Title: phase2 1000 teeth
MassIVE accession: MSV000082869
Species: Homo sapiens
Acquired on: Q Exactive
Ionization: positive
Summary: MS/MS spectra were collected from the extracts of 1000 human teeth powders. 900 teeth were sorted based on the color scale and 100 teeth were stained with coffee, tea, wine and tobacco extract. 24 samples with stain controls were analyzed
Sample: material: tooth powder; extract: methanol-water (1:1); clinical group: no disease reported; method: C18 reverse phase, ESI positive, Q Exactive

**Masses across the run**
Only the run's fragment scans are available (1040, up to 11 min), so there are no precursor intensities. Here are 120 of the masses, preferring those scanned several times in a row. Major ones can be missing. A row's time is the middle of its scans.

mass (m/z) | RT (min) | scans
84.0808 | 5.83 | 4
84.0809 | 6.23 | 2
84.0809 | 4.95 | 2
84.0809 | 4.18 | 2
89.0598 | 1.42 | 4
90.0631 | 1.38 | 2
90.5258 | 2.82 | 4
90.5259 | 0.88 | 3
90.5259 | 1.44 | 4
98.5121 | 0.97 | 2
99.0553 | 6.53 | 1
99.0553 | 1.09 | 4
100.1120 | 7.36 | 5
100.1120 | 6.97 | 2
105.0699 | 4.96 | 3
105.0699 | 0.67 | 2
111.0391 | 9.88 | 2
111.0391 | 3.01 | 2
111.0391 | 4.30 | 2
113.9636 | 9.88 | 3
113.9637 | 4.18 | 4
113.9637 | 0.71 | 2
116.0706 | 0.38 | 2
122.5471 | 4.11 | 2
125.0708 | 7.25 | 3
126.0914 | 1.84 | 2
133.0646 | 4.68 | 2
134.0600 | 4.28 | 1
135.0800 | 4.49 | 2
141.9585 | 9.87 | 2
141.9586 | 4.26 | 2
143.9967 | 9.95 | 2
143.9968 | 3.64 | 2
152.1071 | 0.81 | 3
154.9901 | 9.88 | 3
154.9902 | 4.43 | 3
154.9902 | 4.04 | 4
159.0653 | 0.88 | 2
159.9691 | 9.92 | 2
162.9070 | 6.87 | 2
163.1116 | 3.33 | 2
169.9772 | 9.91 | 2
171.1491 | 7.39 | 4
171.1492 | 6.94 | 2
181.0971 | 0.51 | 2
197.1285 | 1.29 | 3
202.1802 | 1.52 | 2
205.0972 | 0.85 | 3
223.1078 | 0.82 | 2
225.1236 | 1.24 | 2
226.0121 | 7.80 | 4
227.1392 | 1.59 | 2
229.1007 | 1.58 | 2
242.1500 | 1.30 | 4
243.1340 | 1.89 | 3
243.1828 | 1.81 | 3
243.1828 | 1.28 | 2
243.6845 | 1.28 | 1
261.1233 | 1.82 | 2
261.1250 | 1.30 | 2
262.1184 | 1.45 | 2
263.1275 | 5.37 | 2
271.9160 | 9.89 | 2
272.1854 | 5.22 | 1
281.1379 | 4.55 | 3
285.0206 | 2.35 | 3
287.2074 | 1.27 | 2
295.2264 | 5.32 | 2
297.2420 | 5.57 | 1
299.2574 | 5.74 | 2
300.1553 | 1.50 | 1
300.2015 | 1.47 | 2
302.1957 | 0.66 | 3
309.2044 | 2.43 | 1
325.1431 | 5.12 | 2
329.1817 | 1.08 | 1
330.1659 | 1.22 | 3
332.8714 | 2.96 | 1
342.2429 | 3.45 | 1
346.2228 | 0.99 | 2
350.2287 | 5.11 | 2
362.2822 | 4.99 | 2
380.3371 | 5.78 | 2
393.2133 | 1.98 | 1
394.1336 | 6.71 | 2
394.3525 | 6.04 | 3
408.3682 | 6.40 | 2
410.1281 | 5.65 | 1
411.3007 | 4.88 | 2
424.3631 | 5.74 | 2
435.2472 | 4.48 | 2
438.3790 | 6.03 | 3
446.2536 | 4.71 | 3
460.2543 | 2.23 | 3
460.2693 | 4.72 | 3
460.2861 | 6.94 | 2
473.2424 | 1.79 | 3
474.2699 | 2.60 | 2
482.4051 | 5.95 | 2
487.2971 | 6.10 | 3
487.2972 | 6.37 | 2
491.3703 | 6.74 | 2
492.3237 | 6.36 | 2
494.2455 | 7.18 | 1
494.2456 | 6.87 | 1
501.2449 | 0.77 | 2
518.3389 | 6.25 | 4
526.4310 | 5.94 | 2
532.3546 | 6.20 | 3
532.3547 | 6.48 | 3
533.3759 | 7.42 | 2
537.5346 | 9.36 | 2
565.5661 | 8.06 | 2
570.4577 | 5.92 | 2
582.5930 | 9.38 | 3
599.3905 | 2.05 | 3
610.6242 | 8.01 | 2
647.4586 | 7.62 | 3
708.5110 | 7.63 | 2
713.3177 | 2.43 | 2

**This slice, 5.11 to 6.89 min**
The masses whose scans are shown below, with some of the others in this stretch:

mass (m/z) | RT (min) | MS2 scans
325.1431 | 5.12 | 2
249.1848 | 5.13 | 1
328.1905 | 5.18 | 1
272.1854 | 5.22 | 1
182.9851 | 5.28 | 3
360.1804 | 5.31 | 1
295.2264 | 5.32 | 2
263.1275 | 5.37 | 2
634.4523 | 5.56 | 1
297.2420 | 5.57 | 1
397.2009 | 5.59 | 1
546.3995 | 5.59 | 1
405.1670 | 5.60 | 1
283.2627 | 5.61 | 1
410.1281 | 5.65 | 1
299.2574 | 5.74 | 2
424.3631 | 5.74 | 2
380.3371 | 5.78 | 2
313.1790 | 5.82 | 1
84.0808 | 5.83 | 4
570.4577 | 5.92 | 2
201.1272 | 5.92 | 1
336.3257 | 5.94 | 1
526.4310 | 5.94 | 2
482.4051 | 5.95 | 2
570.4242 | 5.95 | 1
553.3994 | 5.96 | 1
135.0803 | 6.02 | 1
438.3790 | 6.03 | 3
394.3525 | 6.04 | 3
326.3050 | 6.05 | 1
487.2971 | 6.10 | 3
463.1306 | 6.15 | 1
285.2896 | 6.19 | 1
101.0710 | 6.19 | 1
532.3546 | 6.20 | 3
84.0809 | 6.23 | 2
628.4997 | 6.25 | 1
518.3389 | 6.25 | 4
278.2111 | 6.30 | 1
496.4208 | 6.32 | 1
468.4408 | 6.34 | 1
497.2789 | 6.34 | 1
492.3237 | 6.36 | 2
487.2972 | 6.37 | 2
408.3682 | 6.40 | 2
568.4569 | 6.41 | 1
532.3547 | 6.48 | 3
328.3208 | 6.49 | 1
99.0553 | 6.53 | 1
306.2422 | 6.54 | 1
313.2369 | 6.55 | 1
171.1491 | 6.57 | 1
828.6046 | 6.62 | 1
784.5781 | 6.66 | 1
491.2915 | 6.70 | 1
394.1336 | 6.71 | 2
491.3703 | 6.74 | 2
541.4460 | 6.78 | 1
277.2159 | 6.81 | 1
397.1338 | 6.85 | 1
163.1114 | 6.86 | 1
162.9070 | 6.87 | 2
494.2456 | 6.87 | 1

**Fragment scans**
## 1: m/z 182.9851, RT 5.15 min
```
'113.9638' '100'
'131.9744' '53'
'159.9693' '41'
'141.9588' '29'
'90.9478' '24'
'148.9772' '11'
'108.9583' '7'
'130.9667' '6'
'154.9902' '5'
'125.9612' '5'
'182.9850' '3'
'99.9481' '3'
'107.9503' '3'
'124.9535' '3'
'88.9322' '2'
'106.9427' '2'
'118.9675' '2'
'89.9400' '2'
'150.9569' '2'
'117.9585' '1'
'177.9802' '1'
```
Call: Reads as iron adduct ion (FeC5H7N2O2+). Confidence 0.91.

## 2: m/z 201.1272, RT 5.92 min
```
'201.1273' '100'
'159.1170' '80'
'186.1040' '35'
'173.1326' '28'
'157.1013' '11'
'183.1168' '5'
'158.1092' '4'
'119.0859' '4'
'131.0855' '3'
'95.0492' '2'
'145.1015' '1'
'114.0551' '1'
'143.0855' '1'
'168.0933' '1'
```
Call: Fragment formulas: 173.1326 C13H17+, 159.1170 C12H15+, 157.1013 C12H13+. Ion formula C14H17O+; adduct and structure open. Confidence 0.99.

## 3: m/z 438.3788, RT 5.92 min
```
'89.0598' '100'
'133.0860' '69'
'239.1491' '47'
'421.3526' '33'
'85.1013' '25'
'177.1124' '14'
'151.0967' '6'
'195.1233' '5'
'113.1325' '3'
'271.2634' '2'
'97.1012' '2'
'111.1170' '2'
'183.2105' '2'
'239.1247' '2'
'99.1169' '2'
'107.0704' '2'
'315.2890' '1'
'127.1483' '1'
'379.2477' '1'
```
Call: Fragments: 421.3526 C23H49O6+, 239.1491 C10H23O6+, 85.1013 C6H13+. Likely formula C23H48O6 ([M+NH4]+, ion C23H52NO6+). Confidence 0.99.

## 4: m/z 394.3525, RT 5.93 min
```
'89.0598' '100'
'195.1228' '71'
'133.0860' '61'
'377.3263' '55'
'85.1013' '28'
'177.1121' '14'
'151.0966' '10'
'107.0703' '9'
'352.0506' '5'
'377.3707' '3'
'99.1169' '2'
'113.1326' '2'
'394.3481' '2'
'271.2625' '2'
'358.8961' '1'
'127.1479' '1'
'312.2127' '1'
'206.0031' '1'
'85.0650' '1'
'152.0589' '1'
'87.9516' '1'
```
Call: Assigned ions: 377.3263 C21H45O5+, 195.1228 C8H19O5+, 85.1013 C6H13+. Likely formula C21H44O5 ([M+NH4]+, ion C21H48NO5+). Confidence 0.94.
Candidates for C21H44O5 [M+NH4]+, with the chance of each:
  2-[2-[2-(2-tridecoxyethoxy)ethoxy]ethoxy]ethanol, CCCCCCCCCCCCCOCCOCCOCCOCCO (13%)
  2-[2-[2-(2-tridecan-7-yloxyethoxy)ethoxy]ethoxy]ethanol, CCCCCCC(CCCCCC)OCCOCCOCCOCCO (6%)
  CCCCCCCCCCCC(C)OCCOCCOCCOCCO (in silico) (4%)
  not listed (77%)

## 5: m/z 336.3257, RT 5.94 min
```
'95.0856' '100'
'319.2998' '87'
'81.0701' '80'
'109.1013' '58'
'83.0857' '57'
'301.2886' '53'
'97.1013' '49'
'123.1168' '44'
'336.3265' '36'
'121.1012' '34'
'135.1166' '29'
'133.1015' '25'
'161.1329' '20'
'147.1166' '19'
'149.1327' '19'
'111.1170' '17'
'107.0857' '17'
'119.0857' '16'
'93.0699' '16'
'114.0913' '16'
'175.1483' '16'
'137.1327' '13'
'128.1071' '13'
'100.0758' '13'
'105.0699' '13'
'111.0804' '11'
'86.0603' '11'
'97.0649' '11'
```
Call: Fragment formulas: 319.2998 C22H39O+, 301.2886 C22H37+, 109.1013 C8H13+, 95.0856 C7H11+, 83.0857 C6H11+, 81.0701 C6H9+. Likely formula C22H41NO ([M+H]+, ion C22H42NO+). Confidence 0.95.

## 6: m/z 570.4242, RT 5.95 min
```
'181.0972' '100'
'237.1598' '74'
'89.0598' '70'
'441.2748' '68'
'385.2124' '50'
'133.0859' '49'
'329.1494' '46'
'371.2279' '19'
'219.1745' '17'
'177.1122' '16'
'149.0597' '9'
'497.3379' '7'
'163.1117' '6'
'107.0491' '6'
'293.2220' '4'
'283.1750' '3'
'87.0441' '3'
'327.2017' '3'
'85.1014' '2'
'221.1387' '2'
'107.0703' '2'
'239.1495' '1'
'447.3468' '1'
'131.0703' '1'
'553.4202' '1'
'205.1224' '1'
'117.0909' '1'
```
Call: Assigned ions: 441.2748 C26H37N2O4+, 385.2124 C22H29N2O4+, 329.1494 C18H21N2O4+, 237.1598 C13H21N2O2+, 219.1745 C15H23O+, 181.0972 C9H13N2O2+. Antioxidant 1024, CC(C)(C)c1cc(CCC(=O)NNC(=O)CCc2cc(C(C)(C)C)c(O)c(C(C)(C)C)c2)cc(C(C)(C)C)c1O; C34H52N2O4, [M+NH4]+. No standard was run. Confidence 0.92.
Candidates for C34H52N2O4 [M+NH4]+, with the chance of each:
  Antioxidant 1024, CC(C)(C)c1cc(CCC(=O)NNC(=O)CCc2cc(C(C)(C)C)c(O)c(C(C)(C)C)c2)cc(C(C)(C)C)c1O (92%)
  not listed (8%)

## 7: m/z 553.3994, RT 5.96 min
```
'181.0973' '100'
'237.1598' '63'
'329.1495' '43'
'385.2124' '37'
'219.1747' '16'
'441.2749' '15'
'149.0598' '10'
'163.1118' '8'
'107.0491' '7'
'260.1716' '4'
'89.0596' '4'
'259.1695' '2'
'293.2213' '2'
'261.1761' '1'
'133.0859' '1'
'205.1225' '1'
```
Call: Appears at about the same time as scan 6, and together they fit one molecule, C34H52N2O4, as [M+NH4]+ there and [M+H]+ here. Assigned product ions: 329.1495 C18H21N2O4+, 237.1598 C13H21N2O2+, 181.0973 C9H13N2O2+. [M+H]+ of Antioxidant 1024 (C34H52N2O4); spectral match. CC(C)(C)c1cc(CCC(=O)NNC(=O)CCc2cc(C(C)(C)C)c(O)c(C(C)(C)C)c2)cc(C(C)(C)C)c1O

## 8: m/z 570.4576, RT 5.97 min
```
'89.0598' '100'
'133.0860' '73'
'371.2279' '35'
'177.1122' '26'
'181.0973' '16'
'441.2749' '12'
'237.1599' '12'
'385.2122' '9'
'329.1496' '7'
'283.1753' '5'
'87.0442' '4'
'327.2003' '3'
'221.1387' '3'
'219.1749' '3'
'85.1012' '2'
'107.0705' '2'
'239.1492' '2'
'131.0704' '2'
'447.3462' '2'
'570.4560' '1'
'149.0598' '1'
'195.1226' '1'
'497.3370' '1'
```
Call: Peaks explained: 371.2279 C16H35O9+, 133.0860 C6H13O3+, 89.0598 C4H9O2+. Likely formula C29H60O9 ([M+NH4]+, ion C29H64NO9+). Confidence 0.93.
Candidates for C29H60O9 [M+NH4]+, with the chance of each:
  CCCCCCCCCCCC(C)OCCOCCOCCOCCOCCOCCOCCOCCO (26%)
  CCCCCCCCCCCCCOCCOCCOCCOCCOCCOCCOCCOCCO (14%)
  CCCCCCCCCCC(CC)OCCOCCOCCOCCOCCOCCOCCOCCO (in silico) (4%)
  CCCCCCC(CCCCCC)OCCOCCOCCOCCOCCOCCOCCOCCO (in silico) (3%)
  not listed (53%)

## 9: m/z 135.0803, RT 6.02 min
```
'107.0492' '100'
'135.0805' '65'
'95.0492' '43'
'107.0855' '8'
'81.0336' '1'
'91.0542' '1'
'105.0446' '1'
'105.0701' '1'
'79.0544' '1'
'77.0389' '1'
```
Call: Fragment formulas: 107.0855 C8H11+, 107.0492 C7H7O+, 95.0492 C6H7O+. Ion formula C9H11O+; adduct and structure open. Confidence 1.00. Class: Phenol ethers.

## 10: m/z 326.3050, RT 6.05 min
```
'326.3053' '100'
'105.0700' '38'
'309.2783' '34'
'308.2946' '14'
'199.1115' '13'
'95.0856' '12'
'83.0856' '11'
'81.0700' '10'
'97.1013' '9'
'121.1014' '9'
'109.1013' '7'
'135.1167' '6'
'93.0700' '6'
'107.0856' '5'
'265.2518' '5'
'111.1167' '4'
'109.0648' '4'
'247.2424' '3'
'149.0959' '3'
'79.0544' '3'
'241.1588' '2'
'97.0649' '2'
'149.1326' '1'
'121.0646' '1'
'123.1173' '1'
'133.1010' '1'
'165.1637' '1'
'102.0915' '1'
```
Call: Fragment formulas: 309.2783 C20H37O2+, 308.2946 C20H38NO+, 105.0700 C8H9+, 95.0856 C7H11+, 83.0856 C6H11+, 81.0700 C6H9+. [M+H]+ of NAE 18:1, C20H39NO2. Confidence 0.96.

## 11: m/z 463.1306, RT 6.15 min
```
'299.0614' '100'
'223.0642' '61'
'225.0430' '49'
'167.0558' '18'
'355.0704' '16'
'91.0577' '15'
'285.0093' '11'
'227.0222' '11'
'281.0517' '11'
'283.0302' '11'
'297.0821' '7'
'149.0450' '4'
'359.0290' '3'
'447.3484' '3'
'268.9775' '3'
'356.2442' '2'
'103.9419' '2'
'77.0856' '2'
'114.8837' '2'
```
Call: Assigned product ions: 359.0290 C17H9F2N2O3S+, 281.0517 C16H7F2N2O+, 91.0577 C4H11S+. C23H25F3N2O5S, [M+H-2H2O]+, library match (level 2). SMILES CC1CN(c2ccc(OC(F)(F)F)cc2)CC(C)N1S(=O)(=O)c1cccc2c1CC(C(=O)O)C2

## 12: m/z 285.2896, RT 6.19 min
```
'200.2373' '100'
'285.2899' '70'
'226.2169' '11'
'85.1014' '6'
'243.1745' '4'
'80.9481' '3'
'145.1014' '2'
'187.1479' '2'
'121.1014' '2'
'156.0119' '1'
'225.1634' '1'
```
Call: Assigned product ions: 226.2169 C14H28NO+, 200.2373 C13H30N+, 85.1014 C6H13+. Ion formula C17H37N2O+; adduct and structure open. Confidence 0.93.
Candidates for C17H36N2O [M+H]+, with the chance of each:
  CCCCCCCCCCCCCNC(=O)C(N)CC (in silico) (9%)
  1-propyl-3-tridecylurea, CCCCCCCCCCCCCNC(=O)NCCC (4%)
  CCCCCCCCCCCCCNC(=O)CCCN (in silico) (3%)
  not listed (84%)

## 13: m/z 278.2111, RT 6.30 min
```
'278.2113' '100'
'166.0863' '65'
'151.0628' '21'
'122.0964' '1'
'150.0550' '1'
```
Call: 2-Ethylhexyl 4-(dimethylamino)benzoate, CCCCC(CC)COC(=O)c1ccc(N(C)C)cc1; C17H27NO2, [M+H]+. No standard was run. Confidence 0.93.
Candidates for C17H27NO2 [M+H]+, with the chance of each:
  2-Ethylhexyl 4-(dimethylamino)benzoate, CCCCC(CC)COC(=O)c1ccc(N(C)C)cc1 (93%)
  not listed (7%)

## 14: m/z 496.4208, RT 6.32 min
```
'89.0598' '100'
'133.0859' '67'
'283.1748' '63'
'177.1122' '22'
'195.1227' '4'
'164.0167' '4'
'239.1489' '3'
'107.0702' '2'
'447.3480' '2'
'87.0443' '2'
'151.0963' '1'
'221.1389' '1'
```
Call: Assigned product ions: 283.1748 C12H27O7+, 195.1227 C8H19O5+. Likely formula C26H54O7 ([M+NH4]+, ion C26H58NO7+). Confidence 0.92.

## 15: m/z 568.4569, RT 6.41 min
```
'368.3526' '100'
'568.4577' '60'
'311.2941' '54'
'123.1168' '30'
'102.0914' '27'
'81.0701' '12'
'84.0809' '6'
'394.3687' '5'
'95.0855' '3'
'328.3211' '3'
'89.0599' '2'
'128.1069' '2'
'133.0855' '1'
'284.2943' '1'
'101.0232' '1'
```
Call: Assigned ions: 368.3526 C23H46NO2+, 311.2941 C20H39O2+, 123.1168 C9H15+. Ion formula C33H62NO6+; adduct and structure open. Confidence 0.99.

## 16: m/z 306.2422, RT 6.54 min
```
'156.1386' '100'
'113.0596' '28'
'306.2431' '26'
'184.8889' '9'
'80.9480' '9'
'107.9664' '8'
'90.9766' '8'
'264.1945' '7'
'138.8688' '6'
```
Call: Ion formula C19H32NO2+; adduct and structure open. This scan alone may not settle the call. Confidence 0.94.

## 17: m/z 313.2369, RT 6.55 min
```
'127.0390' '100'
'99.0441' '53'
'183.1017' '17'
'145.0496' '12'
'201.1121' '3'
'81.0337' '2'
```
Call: Fragment formulas: 183.1017 C10H15O3+, 145.0496 C6H9O4+, 127.0390 C6H7O3+, 99.0441 C5H7O2+. Likely formula C18H32O4 ([M+H]+, ion C18H33O4+). Confidence 0.94.

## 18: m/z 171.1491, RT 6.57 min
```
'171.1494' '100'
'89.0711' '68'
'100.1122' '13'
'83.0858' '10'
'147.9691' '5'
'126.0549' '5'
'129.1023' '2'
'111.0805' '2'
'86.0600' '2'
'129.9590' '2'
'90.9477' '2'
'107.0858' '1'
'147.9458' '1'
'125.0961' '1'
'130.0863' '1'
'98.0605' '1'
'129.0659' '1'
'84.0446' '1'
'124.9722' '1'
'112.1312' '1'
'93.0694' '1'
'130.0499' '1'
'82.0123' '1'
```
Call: Peaks explained: 100.1122 C6H14N+, 89.0711 C3H9N2O+, 83.0858 C6H11+. Likely formula C9H18N2O ([M+H]+, ion C9H19N2O+). Confidence 0.96.
Candidates for C9H18N2O [M+H]+, with the chance of each:
  1-Cyclohexyl-3-ethylurea, CCNC(=O)NC1CCCCC1 (23%)
  2-amino-N-cyclohexylpropanamide, CC(N)C(=O)NC1CCCCC1 (7%)
  not listed (70%)

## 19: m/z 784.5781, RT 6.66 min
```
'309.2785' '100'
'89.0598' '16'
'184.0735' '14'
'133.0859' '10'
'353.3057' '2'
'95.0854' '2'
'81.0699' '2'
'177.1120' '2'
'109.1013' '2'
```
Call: Assigned ions: 309.2785 C20H37O2+, 133.0859 C6H13O3+, 89.0598 C4H9O2+. Likely formula C40H78O13 ([M+NH4]+, ion C40H82NO13+). Confidence 0.96.
Candidates for C40H78O13 [M+NH4]+, with the chance of each:
  CCCCCCCCC=CCCCCCCCC(=O)OCCOCCOCCOCCOCCOCCOCCOCCOCCOCCOCCO (in silico) (20%)
  not listed (80%)

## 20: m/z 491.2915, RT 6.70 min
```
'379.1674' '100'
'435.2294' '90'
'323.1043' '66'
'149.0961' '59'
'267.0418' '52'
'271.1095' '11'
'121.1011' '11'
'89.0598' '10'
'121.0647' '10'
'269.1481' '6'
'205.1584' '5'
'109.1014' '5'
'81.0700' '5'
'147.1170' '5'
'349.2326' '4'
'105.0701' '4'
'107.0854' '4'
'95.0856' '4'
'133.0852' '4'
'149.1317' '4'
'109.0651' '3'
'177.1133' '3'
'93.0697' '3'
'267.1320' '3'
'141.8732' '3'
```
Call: Peaks explained: 435.2294 C24H36O5P+, 379.1674 C20H28O5P+, 323.1043 C16H20O5P+, 149.0961 C10H13O+. Likely formula C28H43O5P ([M+H]+, ion C28H44O5P+). Confidence 0.95.

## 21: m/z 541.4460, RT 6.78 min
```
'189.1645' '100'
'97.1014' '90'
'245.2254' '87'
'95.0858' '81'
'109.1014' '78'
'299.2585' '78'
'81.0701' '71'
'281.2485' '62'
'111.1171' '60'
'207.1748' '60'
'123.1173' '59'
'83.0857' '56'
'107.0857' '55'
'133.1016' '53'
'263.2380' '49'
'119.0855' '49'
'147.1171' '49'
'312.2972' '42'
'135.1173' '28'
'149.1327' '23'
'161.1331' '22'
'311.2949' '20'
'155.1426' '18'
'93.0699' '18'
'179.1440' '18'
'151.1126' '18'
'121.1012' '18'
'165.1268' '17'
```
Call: Ion formula probably C32H61O6+. This ion alone may not settle the call. Confidence 0.60.

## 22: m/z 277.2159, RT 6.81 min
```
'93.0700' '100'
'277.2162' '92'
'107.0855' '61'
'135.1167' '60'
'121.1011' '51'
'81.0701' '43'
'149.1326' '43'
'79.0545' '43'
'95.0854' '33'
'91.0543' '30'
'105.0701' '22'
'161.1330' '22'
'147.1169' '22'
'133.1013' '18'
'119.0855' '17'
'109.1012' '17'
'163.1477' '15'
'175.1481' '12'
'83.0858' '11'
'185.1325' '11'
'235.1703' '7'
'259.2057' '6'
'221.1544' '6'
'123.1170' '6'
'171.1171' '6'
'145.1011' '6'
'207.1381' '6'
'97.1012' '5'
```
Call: Assigned product ions: 135.1167 C10H15+, 121.1011 C9H13+, 107.0855 C8H11+, 93.0700 C7H9+. Ion formula C18H29O2+; adduct and structure open. Confidence 1.00.

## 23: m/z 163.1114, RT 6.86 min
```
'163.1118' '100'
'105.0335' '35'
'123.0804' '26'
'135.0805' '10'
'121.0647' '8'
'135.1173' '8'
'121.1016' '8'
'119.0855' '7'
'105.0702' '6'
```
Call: Fragment formulas: 135.0805 C9H11O+, 123.0804 C8H11O+, 121.0647 C8H9O+, 105.0335 C7H5O+. Ion formula C11H15O+; adduct and structure open. Confidence 1.00.

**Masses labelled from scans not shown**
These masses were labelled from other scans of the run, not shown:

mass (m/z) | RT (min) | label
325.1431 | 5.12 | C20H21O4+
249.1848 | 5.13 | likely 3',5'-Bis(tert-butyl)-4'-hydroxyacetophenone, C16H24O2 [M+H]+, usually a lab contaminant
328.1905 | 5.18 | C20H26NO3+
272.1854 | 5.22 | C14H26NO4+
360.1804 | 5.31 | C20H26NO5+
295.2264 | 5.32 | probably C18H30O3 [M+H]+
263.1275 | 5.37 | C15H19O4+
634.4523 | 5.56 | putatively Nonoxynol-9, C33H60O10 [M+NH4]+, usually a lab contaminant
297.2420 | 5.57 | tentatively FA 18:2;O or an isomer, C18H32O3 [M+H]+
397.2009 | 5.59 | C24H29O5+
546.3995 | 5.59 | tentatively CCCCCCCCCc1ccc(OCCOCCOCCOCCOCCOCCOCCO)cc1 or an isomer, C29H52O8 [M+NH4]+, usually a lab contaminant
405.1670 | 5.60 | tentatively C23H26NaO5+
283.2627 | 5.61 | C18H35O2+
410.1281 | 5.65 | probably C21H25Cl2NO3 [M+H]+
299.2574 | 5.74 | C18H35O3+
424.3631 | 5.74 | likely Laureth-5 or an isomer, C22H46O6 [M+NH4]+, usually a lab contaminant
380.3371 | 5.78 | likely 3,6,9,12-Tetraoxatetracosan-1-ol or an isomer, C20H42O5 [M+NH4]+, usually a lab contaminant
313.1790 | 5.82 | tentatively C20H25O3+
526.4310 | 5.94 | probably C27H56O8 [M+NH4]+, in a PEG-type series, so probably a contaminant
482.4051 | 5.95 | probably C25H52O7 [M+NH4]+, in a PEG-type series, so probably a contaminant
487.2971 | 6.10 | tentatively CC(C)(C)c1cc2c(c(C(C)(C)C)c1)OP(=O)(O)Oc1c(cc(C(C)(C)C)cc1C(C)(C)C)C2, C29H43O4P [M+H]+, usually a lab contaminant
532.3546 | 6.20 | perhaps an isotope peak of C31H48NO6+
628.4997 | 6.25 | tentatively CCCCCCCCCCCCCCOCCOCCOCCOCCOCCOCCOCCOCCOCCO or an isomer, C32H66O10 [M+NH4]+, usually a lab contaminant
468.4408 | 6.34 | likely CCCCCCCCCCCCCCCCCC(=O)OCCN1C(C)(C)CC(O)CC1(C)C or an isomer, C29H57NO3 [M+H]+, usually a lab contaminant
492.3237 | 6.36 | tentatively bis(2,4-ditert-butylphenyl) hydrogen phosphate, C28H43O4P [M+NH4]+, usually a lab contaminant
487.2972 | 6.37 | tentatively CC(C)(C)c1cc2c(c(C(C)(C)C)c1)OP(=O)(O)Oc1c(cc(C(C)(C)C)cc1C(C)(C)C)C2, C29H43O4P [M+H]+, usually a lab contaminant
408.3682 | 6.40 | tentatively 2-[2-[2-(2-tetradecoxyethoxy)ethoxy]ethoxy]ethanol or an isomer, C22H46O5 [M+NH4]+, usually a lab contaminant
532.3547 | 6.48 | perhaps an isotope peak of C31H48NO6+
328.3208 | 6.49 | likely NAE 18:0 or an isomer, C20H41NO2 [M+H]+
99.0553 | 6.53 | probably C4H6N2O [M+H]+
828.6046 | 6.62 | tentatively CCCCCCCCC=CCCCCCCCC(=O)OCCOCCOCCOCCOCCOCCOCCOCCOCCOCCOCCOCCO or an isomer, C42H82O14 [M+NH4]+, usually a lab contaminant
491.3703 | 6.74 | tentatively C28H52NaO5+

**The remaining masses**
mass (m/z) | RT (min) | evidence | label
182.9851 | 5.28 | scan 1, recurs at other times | probably an iron adduct ion (perhaps background, or a peak's tail)
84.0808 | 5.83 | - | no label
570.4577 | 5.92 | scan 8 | probably C29H60O9 [M+NH4]+, in a PEG-type series, so probably a contaminant
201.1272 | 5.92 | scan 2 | C14H17O+
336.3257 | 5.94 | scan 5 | probably C22H41NO [M+H]+
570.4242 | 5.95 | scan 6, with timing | probably [M+NH4]+ of the molecule that gives 553.3994 (putatively Antioxidant 1024), usually a lab contaminant
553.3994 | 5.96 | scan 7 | putatively Antioxidant 1024, C34H52N2O4 [M+H]+, usually a lab contaminant
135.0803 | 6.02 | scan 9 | C9H11O+
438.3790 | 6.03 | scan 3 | probably C23H48O6 [M+NH4]+, in a PEG-type series, so probably a contaminant
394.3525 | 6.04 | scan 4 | probably C21H44O5 [M+NH4]+, in a PEG-type series, so probably a contaminant
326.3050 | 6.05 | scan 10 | NAE 18:1, C20H39NO2 [M+H]+
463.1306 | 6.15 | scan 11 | putatively CC1CN(c2ccc(OC(F)(F)F)cc2)CC(C)N1S(=O)(=O)c1cccc2c1CC(C(=O)O)C2, C23H25F3N2O5S [M+H-2H2O]+
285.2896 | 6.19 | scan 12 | C17H37N2O+
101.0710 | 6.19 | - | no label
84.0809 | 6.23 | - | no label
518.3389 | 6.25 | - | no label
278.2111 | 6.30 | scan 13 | 2-Ethylhexyl 4-(dimethylamino)benzoate, C17H27NO2 [M+H]+
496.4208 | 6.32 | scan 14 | probably C26H54O7 [M+NH4]+
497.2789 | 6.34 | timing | probably [M+Na]+ of the molecule that gives 492.3237 (C28H43O4P), usually a lab contaminant
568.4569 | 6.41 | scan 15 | C33H62NO6+
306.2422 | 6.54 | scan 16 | probably C19H32NO2+
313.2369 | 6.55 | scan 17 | probably C18H32O4 [M+H]+
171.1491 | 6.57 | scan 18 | probably C9H18N2O [M+H]+
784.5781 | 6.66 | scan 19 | probably C40H78O13 [M+NH4]+
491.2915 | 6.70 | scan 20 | probably C28H43O5P [M+H]+
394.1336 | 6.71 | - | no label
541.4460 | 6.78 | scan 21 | tentatively C32H61O6+
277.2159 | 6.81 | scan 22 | C18H29O2+
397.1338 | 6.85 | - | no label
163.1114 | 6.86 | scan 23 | C11H15O+
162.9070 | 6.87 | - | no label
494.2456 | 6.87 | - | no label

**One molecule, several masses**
- At 5.96 min, 2 masses probably come from one molecule, putatively Antioxidant 1024 (C34H52N2O4), usually a lab contaminant: 553.3994 [M+H]+ and 570.4242 [M+NH4]+.
- At 6.36 min, 2 masses probably come from one molecule, tentatively bis(2,4-ditert-butylphenyl) hydrogen phosphate (C28H43O4P), usually a lab contaminant: 492.3237 [M+NH4]+ and 497.2789 [M+Na]+.